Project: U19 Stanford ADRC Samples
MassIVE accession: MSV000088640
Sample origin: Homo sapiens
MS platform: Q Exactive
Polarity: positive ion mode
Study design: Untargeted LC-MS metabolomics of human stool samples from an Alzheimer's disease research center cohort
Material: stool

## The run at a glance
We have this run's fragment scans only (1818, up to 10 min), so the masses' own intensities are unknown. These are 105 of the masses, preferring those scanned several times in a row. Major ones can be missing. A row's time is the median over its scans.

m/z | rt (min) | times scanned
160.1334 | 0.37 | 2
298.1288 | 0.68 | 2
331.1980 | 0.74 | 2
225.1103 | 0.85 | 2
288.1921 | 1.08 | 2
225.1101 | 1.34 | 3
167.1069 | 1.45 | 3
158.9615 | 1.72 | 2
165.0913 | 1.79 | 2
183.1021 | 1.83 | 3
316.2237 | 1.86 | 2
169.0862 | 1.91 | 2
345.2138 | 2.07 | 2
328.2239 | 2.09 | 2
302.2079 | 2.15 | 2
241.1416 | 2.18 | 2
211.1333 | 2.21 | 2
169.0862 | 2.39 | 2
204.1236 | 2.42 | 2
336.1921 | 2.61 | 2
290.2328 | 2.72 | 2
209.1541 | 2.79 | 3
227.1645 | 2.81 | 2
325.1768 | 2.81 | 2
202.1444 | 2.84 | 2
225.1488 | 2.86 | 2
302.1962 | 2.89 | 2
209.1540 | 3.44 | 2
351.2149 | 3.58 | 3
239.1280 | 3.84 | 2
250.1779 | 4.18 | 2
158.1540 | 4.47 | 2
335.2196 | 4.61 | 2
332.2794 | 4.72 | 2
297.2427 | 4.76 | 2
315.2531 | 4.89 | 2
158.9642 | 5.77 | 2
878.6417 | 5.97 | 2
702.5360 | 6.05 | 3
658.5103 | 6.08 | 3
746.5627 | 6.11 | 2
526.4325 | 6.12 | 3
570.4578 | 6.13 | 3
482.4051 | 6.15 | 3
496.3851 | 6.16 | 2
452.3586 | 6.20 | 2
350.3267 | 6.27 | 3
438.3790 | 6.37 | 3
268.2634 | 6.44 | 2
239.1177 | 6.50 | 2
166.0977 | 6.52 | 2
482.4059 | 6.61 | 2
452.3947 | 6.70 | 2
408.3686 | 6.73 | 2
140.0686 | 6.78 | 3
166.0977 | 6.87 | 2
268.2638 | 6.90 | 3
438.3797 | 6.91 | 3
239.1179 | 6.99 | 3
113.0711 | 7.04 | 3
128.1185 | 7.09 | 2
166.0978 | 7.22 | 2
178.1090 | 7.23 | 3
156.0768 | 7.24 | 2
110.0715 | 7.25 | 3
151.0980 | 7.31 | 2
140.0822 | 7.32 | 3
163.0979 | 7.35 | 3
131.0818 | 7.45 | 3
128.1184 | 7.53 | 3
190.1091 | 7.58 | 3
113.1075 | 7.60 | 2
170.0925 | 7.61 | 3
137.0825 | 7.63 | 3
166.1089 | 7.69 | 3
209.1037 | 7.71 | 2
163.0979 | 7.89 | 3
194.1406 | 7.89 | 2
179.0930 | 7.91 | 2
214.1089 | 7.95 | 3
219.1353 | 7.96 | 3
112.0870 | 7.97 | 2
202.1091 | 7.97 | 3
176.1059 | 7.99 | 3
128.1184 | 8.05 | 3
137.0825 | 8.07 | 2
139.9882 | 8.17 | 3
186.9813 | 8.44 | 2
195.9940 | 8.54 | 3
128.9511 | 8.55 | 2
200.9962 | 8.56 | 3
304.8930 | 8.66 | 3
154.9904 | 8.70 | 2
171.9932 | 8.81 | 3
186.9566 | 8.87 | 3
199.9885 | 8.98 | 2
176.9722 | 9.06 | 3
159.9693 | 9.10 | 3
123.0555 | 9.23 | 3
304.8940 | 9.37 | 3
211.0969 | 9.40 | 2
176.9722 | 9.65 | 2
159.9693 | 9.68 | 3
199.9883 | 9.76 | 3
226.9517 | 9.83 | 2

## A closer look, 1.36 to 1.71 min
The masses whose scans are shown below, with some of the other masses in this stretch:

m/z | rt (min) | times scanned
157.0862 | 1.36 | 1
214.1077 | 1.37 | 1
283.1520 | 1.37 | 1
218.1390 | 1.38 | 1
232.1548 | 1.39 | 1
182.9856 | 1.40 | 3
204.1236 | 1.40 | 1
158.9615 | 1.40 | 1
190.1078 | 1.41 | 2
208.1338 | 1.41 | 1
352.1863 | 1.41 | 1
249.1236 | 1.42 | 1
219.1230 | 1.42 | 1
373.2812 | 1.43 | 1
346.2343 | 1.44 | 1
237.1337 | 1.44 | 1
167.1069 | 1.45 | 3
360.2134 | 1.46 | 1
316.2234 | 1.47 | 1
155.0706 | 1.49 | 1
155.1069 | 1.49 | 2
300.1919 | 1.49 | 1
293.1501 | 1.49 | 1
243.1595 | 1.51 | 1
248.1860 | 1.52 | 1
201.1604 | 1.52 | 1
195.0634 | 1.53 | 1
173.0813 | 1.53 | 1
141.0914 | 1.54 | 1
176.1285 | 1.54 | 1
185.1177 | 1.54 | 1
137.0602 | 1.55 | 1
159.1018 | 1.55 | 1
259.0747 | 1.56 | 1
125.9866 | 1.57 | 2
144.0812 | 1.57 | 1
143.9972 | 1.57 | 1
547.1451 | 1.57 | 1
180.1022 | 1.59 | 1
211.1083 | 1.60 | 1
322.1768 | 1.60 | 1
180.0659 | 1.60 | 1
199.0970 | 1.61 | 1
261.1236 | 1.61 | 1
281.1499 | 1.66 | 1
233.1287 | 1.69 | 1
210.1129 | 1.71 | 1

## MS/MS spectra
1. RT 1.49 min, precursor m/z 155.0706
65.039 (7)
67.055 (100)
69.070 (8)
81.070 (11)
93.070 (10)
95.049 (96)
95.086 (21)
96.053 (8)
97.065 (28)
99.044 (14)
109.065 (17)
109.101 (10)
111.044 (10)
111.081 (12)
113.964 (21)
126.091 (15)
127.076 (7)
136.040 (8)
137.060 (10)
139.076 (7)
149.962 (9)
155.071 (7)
Composition C8H11O3+; not identified further. Estimated probability 1.00.
Fragment ions:
  65.039: C5H5+
  67.055: C5H7+
  69.070: C5H9+
  81.070: C6H9+
  93.070: C7H9+
  95.049: C6H7O+
  97.065: C6H9O+
  99.044: C5H7O2+
  109.065: C7H9O+
  111.044: C6H7O2+
  111.081: C7H11O+
  127.076: C7H11O2+
  137.060: C8H9O2+
  155.071: C8H11O3+ precursor

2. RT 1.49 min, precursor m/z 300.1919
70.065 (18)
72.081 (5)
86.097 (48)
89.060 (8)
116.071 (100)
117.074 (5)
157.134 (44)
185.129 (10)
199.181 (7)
Ion C14H26N3O4+, likely [M+H]+ of C14H25N3O4; structure open. Estimated probability 0.97. Class: Carboxylic acids and derivatives.
Fragment ions:
  70.065: C4H8N+
  72.081: C4H10N+
  86.097: C5H12N+
  116.071: C5H10NO2+
  157.134: C8H17N2O+
  185.129: C9H17N2O2+
  199.181: C11H23N2O+
Chance of each structure for C14H25N3O4 [M+H]+:
  Ala-Ile-Pro, CCC(C)C(NC(=O)C(C)N)C(=O)N1CCCC1C(=O)O: 50%
  Ala-Leu-Pro, CC(C)CC(NC(=O)C(C)N)C(=O)N1CCCC1C(=O)O: 4%
  Leu-Ala-Pro, CC(C)CC(N)C(=O)NC(C)C(=O)N1CCCC1C(=O)O: 3%
  none of these: 43%

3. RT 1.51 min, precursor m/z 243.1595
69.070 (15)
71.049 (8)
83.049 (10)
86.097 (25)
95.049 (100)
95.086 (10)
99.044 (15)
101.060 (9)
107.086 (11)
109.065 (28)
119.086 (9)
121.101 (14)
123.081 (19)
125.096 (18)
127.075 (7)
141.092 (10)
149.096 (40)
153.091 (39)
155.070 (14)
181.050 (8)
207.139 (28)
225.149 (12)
Best formula C13H22O4 as [M+H]+; not identified further.
Fragment ions:
  69.070: C5H9+
  71.049: C4H7O+
  83.049: C5H7O+
  95.049: C6H7O+
  95.086: C7H11+
  99.044: C5H7O2+
  101.060: C5H9O2+
  107.086: C8H11+
  109.065: C7H9O+
  119.086: C9H11+
  121.101: C9H13+
  123.081: C8H11O+
  125.096: C8H13O+
  127.075: C7H11O2+
  141.092: C8H13O2+
  149.096: C10H13O+
  153.091: C9H13O2+
  155.070: C8H11O3+
  207.139: C13H19O2+
  225.149: C13H21O3+

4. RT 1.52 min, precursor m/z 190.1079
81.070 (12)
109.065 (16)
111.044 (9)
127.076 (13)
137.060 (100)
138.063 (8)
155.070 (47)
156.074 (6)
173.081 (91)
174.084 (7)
Composition C8H16NO4+; not identified further. Estimated probability 1.00.
Fragment ions:
  81.070: C6H9+
  109.065: C7H9O+
  111.044: C6H7O2+
  127.076: C7H11O2+
  137.060: C8H9O2+
  155.070: C8H11O3+
  173.081: C8H13O4+

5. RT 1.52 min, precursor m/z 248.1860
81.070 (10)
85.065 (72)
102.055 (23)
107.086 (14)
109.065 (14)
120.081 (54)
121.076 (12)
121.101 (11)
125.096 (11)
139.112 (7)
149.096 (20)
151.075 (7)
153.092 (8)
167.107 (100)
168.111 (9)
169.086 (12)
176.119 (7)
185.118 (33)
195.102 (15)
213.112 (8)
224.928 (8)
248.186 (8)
Composition C12H26NO4+; not identified further. Estimated probability 0.99.
Fragment ions:
  81.070: C6H9+
  85.065: C5H9O+
  107.086: C8H11+
  109.065: C7H9O+
  121.101: C9H13+
  125.096: C8H13O+
  139.112: C9H15O+
  149.096: C10H13O+
  153.092: C9H13O2+
  167.107: C10H15O2+
  185.118: C10H17O3+
  248.186: C12H26NO4+ precursor

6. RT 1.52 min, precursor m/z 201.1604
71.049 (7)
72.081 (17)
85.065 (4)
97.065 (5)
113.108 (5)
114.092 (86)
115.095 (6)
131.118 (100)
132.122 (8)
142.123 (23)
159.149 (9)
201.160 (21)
Ion C10H21N2O2+, likely [M+H]+ of C10H20N2O2; structure open. Estimated probability 0.96.
Fragment ions:
  71.049: C4H7O+
  72.081: C4H10N+
  85.065: C5H9O+
  97.065: C6H9O+
  113.108: C6H13N2+
  114.092: C6H12NO+
  131.118: C6H15N2O+
  142.123: C8H16NO+
  159.149: C8H19N2O+
  201.160: C10H21N2O2+ precursor

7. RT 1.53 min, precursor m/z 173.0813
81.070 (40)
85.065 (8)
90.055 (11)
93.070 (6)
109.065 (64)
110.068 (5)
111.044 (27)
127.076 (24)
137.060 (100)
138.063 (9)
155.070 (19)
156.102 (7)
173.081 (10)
Composition C8H13O4+; not identified further. Estimated probability 1.00.
Fragment ions:
  81.070: C6H9+
  85.065: C5H9O+
  93.070: C7H9+
  109.065: C7H9O+
  111.044: C6H7O2+
  127.076: C7H11O2+
  137.060: C8H9O2+
  155.070: C8H11O3+
  173.081: C8H13O4+ precursor

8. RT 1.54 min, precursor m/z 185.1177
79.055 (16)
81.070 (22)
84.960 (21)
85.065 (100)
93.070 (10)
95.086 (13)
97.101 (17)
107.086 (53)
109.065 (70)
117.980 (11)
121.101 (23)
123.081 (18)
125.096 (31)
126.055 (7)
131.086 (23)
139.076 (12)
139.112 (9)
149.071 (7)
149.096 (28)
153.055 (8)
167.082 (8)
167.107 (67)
Composition C10H17O3+; not identified further. Estimated probability 0.99.
Fragment ions:
  79.055: C6H7+
  81.070: C6H9+
  85.065: C5H9O+
  93.070: C7H9+
  95.086: C7H11+
  97.101: C7H13+
  107.086: C8H11+
  109.065: C7H9O+
  121.101: C9H13+
  123.081: C8H11O+
  125.096: C8H13O+
  131.086: C10H11+
  139.076: C8H11O2+
  139.112: C9H15O+
  149.096: C10H13O+
  167.107: C10H15O2+

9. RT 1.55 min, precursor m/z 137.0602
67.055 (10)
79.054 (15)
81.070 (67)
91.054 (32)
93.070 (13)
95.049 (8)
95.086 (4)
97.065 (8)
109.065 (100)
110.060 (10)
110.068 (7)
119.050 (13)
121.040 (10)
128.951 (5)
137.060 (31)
Composition C8H9O2+; not identified further. Estimated probability 1.00.
Fragment ions:
  67.055: C5H7+
  79.054: C6H7+
  81.070: C6H9+
  91.054: C7H7+
  93.070: C7H9+
  95.049: C6H7O+
  109.065: C7H9O+
  119.050: C8H7O+
  137.060: C8H9O2+ precursor

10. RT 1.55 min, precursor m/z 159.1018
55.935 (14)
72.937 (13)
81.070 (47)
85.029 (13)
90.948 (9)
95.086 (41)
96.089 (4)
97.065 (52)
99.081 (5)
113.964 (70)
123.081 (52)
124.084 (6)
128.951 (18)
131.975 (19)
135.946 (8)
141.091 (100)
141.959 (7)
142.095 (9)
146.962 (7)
Ion C8H15O3+, likely [M+H]+ of C8H14O3; structure open. Estimated probability 0.98.
Fragment ions:
  81.070: C6H9+
  85.029: C4H5O2+
  95.086: C7H11+
  97.065: C6H9O+
  99.081: C6H11O+
  123.081: C8H11O+
  141.091: C8H13O2+

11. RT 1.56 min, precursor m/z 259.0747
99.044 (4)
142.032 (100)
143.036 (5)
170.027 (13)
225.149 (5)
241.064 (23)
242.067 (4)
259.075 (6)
Ion C10H15N2O4S+, likely [M+H]+ of C10H14N2O4S; structure open. Estimated probability 0.93. Class: Carboxylic acids and derivatives.
Fragment ions:
  99.044: C5H7O2+
  142.032: C6H8NOS+
  170.027: C7H8NO2S+
  241.064: C10H13N2O3S+
  259.075: C10H15N2O4S+ precursor

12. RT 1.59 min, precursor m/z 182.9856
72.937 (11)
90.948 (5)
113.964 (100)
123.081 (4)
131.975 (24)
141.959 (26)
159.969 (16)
Likely inorganic or metal-containing ion. Estimated probability 0.80.

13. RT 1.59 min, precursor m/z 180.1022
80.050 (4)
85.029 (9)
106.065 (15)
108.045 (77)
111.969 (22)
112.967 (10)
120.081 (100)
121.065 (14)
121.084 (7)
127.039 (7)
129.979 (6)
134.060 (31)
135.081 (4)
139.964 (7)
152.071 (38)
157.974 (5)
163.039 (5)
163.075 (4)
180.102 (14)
[M+H]+ of C10H13NO2: Methyl l-phenylalaninate, COC(=O)C(N)Cc1ccccc1. Estimated probability 0.90. Class: Carboxylic acids and derivatives.
Fragment ions:
  80.050: C5H6N+
  85.029: C4H5O2+
  106.065: C7H8N+
  108.045: C6H6NO+
  120.081: C8H10N+ phenylalanine immonium
  121.065: C8H9O+
  134.060: C8H8NO+
  135.081: C9H11O+
  152.071: C8H10NO2+
  163.075: C10H11O2+
  180.102: C10H14NO2+ precursor
Chance of each structure for C10H13NO2 [M+H]+:
  Methyl l-phenylalaninate, COC(=O)C(N)Cc1ccccc1: 90%
  none of these: 10%

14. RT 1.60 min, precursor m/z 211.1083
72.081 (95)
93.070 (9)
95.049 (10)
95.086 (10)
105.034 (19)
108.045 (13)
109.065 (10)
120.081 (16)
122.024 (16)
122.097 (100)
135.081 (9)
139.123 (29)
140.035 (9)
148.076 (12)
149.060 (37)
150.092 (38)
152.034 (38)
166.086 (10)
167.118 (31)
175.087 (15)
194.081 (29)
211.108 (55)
Ion C10H15N2O3+, likely [M+H]+ of C10H14N2O3; structure open. Estimated probability 0.88.
Fragment ions:
  72.081: C4H10N+
  93.070: C7H9+
  95.049: C6H7O+
  95.086: C7H11+
  105.034: C7H5O+
  108.045: C6H6NO+
  109.065: C7H9O+
  120.081: C8H10N+
  122.024: C6H4NO2+
  122.097: C8H12N+
  135.081: C9H11O+
  139.123: C8H15N2+
  140.035: C6H6NO3+
  148.076: C9H10NO+
  149.060: C9H9O2+
  150.092: C9H12NO+
  152.034: C7H6NO3+
  166.086: C9H12NO2+
  167.118: C9H15N2O+
  175.087: C10H11N2O+
  194.081: C10H12NO3+
  211.108: C10H15N2O3+ precursor
Chance of each structure for C10H14N2O3 [M+H]+:
  NCCCCn1c(C=O)ccc1C(=O)O (in silico): 12%
  none of these: 88%

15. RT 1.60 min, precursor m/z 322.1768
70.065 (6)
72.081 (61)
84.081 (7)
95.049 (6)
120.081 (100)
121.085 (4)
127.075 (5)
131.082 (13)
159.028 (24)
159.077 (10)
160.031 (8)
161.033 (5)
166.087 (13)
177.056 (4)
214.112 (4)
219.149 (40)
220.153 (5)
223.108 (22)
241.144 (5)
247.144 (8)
Ion C16H24N3O4+, likely [M+H]+ of C16H23N3O4; structure open. Estimated probability 0.98. Class: Polypeptides.
Fragment ions:
  70.065: C4H8N+
  72.081: C4H10N+
  84.081: C5H10N+
  95.049: C6H7O+
  120.081: C8H10N+
  127.075: C7H11O2+
  131.082: C5H11N2O2+
  159.028: C4H5N3O4+•
  159.077: C6H11N2O3+
  166.087: C9H12NO2+
  177.056: C10H9O3+
  219.149: C13H19N2O+
  223.108: C11H15N2O3+
  241.144: C13H21O4+
  247.144: C14H19N2O2+
Chance of each structure for C16H23N3O4 [M+H]+:
  Val-Phe-Gly, CC(C)C(N)C(=O)NC(Cc1ccccc1)C(=O)NCC(=O)O: 24%
  none of these: 76%

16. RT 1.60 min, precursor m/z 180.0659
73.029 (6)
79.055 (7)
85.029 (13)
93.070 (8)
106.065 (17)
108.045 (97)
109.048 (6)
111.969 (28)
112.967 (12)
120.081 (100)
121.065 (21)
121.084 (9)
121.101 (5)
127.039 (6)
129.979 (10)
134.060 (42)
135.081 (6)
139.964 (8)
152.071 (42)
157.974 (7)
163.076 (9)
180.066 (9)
Composition C9H10NO3+; not identified further. Estimated probability 0.99.
Fragment ions:
  73.029: C3H5O2+
  79.055: C6H7+
  85.029: C4H5O2+
  93.070: C7H9+
  106.065: C7H8N+
  108.045: C6H6NO+
  121.065: C8H9O+
  127.039: C6H7O3+
  134.060: C8H8NO+
  152.071: C8H10NO2+
  180.066: C9H10NO3+ precursor
Chance of each structure:
  2-[2-formyl-5-(hydroxymethyl)pyrrol-1-yl]propanoic acid, CC(C(=O)O)n1c(C=O)ccc1CO as [M+H-H2O]+ (in silico): 12%
  CC1C(=O)OCc2ccc(C=O)n21 as [M+H]+: 8%
  none of these: 80%

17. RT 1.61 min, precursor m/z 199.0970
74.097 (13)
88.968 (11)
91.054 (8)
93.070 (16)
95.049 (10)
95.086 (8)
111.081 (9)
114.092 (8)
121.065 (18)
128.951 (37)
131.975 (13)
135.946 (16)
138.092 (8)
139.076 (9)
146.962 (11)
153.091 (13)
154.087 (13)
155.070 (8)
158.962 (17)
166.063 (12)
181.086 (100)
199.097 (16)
Ion C10H15O4+, likely [M+H]+ of C10H14O4; structure open. Estimated probability 0.92.
Fragment ions:
  91.054: C7H7+
  93.070: C7H9+
  95.049: C6H7O+
  95.086: C7H11+
  111.081: C7H11O+
  121.065: C8H9O+
  139.076: C8H11O2+
  153.091: C9H13O2+
  155.070: C8H11O3+
  166.063: C9H10O3+•
  181.086: C10H13O3+
  199.097: C10H15O4+ precursor

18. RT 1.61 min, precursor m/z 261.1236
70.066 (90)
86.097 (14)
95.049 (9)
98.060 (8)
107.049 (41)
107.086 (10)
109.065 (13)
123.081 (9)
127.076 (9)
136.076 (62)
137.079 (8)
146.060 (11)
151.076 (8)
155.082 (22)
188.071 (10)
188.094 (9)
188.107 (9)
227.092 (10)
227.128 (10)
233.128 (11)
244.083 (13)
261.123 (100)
C14H16N2O3, [M+H]+: cyclo(tyrosyl-prolyl) or an isomer (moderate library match). O=C1C(Cc2ccc(O)cc2)N=C(O)C2CCCN12. Class: Carboxylic acids and derivatives.
Fragment ions:
  70.066: C4H8N+
  98.060: C5H8NO+
  107.049: C7H7O+
  136.076: C8H10NO+
  155.082: C7H11N2O2+
  188.107: C12H14NO+
  233.128: C13H17N2O2+
  261.123: C14H17N2O3+ precursor

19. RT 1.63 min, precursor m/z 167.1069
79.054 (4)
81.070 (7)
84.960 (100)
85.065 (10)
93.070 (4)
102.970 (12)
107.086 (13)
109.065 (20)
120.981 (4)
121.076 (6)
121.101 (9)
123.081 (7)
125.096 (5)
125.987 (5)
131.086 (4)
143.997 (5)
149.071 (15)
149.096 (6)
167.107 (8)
Ion C10H15O2+, likely [M+H]+ of C10H14O2; structure open. Much of the strong signal is not assigned to this ion.

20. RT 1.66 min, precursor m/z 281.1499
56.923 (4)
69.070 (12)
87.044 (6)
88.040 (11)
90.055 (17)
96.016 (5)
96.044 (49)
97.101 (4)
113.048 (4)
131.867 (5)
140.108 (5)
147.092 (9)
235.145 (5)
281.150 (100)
Tentative composition C14H21N2O4+. Estimated probability 0.60.
Fragment ions:
  69.070: C5H9+
  87.044: C4H7O2+
  88.040: C3H6NO2+
  90.055: C3H8NO2+
  96.044: C5H6NO+
  97.101: C7H13+
  140.108: C8H14NO+
  147.092: C9H11N2+
  235.145: C13H19N2O2+
  281.150: C14H21N2O4+ precursor

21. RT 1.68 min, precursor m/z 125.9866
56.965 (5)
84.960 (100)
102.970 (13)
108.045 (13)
Probably not a sample metabolite as such: calcium adduct ion, CaC3H4NO2+. Estimated probability 0.65.

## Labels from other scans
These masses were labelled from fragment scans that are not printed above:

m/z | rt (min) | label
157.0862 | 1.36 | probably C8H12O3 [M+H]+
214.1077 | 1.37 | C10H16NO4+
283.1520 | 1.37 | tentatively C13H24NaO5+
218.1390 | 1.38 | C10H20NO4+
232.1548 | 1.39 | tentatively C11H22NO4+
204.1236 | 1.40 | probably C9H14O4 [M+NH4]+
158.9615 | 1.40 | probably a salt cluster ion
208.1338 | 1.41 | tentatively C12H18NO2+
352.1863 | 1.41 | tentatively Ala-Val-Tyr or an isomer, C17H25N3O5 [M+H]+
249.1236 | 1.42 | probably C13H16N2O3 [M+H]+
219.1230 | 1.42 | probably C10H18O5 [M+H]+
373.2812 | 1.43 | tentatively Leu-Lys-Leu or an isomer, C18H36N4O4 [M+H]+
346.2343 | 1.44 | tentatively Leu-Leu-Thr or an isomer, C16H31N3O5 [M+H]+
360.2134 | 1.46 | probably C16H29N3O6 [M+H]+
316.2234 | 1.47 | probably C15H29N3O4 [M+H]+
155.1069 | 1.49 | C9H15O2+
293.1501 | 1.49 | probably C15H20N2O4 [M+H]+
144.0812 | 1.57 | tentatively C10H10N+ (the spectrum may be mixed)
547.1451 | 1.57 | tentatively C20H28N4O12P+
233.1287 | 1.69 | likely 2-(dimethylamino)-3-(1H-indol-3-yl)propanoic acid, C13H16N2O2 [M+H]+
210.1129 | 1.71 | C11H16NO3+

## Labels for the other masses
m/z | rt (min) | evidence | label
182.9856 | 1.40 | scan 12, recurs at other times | probably an inorganic or metal-containing ion (perhaps background, or a peak's tail)
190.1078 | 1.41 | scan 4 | C8H16NO4+
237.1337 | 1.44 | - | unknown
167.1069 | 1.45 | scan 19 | probably C10H14O2 [M+H]+ (the spectrum may be mixed)
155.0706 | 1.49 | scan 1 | C8H11O3+
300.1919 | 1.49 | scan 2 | probably C14H25N3O4 [M+H]+
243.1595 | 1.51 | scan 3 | probably C13H22O4 [M+H]+
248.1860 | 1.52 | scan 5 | C12H26NO4+
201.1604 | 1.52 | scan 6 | probably C10H20N2O2 [M+H]+
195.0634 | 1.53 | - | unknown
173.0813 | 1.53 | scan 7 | C8H13O4+
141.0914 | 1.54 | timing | probably [M+H-H2O]+ of the molecule that gives 159.1018 (C8H14O3)
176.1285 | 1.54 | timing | probably [M+NH4]+ of the molecule that gives 159.1018 (C8H14O3)
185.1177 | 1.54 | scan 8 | C10H17O3+
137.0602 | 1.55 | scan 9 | C8H9O2+
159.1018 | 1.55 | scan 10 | probably C8H14O3 [M+H]+
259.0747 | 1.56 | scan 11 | probably C10H14N2O4S [M+H]+
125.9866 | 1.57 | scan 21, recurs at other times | probably a calcium adduct ion (perhaps background, or a peak's tail)
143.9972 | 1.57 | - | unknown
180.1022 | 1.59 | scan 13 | Methyl l-phenylalaninate, C10H13NO2 [M+H]+
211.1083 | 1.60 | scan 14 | probably C10H14N2O3 [M+H]+
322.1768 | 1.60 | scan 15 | probably C16H23N3O4 [M+H]+
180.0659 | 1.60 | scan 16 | C9H10NO3+
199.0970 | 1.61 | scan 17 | probably C10H14O4 [M+H]+
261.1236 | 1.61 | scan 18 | tentatively cyclo(tyrosyl-prolyl) or an isomer, C14H16N2O3 [M+H]+
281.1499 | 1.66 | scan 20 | tentatively C14H21N2O4+

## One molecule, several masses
- At 1.55 min, 3 masses probably come from one molecule, C8H14O3: 159.1018 [M+H]+, 176.1285 [M+NH4]+ and 141.0914 [M+H-H2O]+.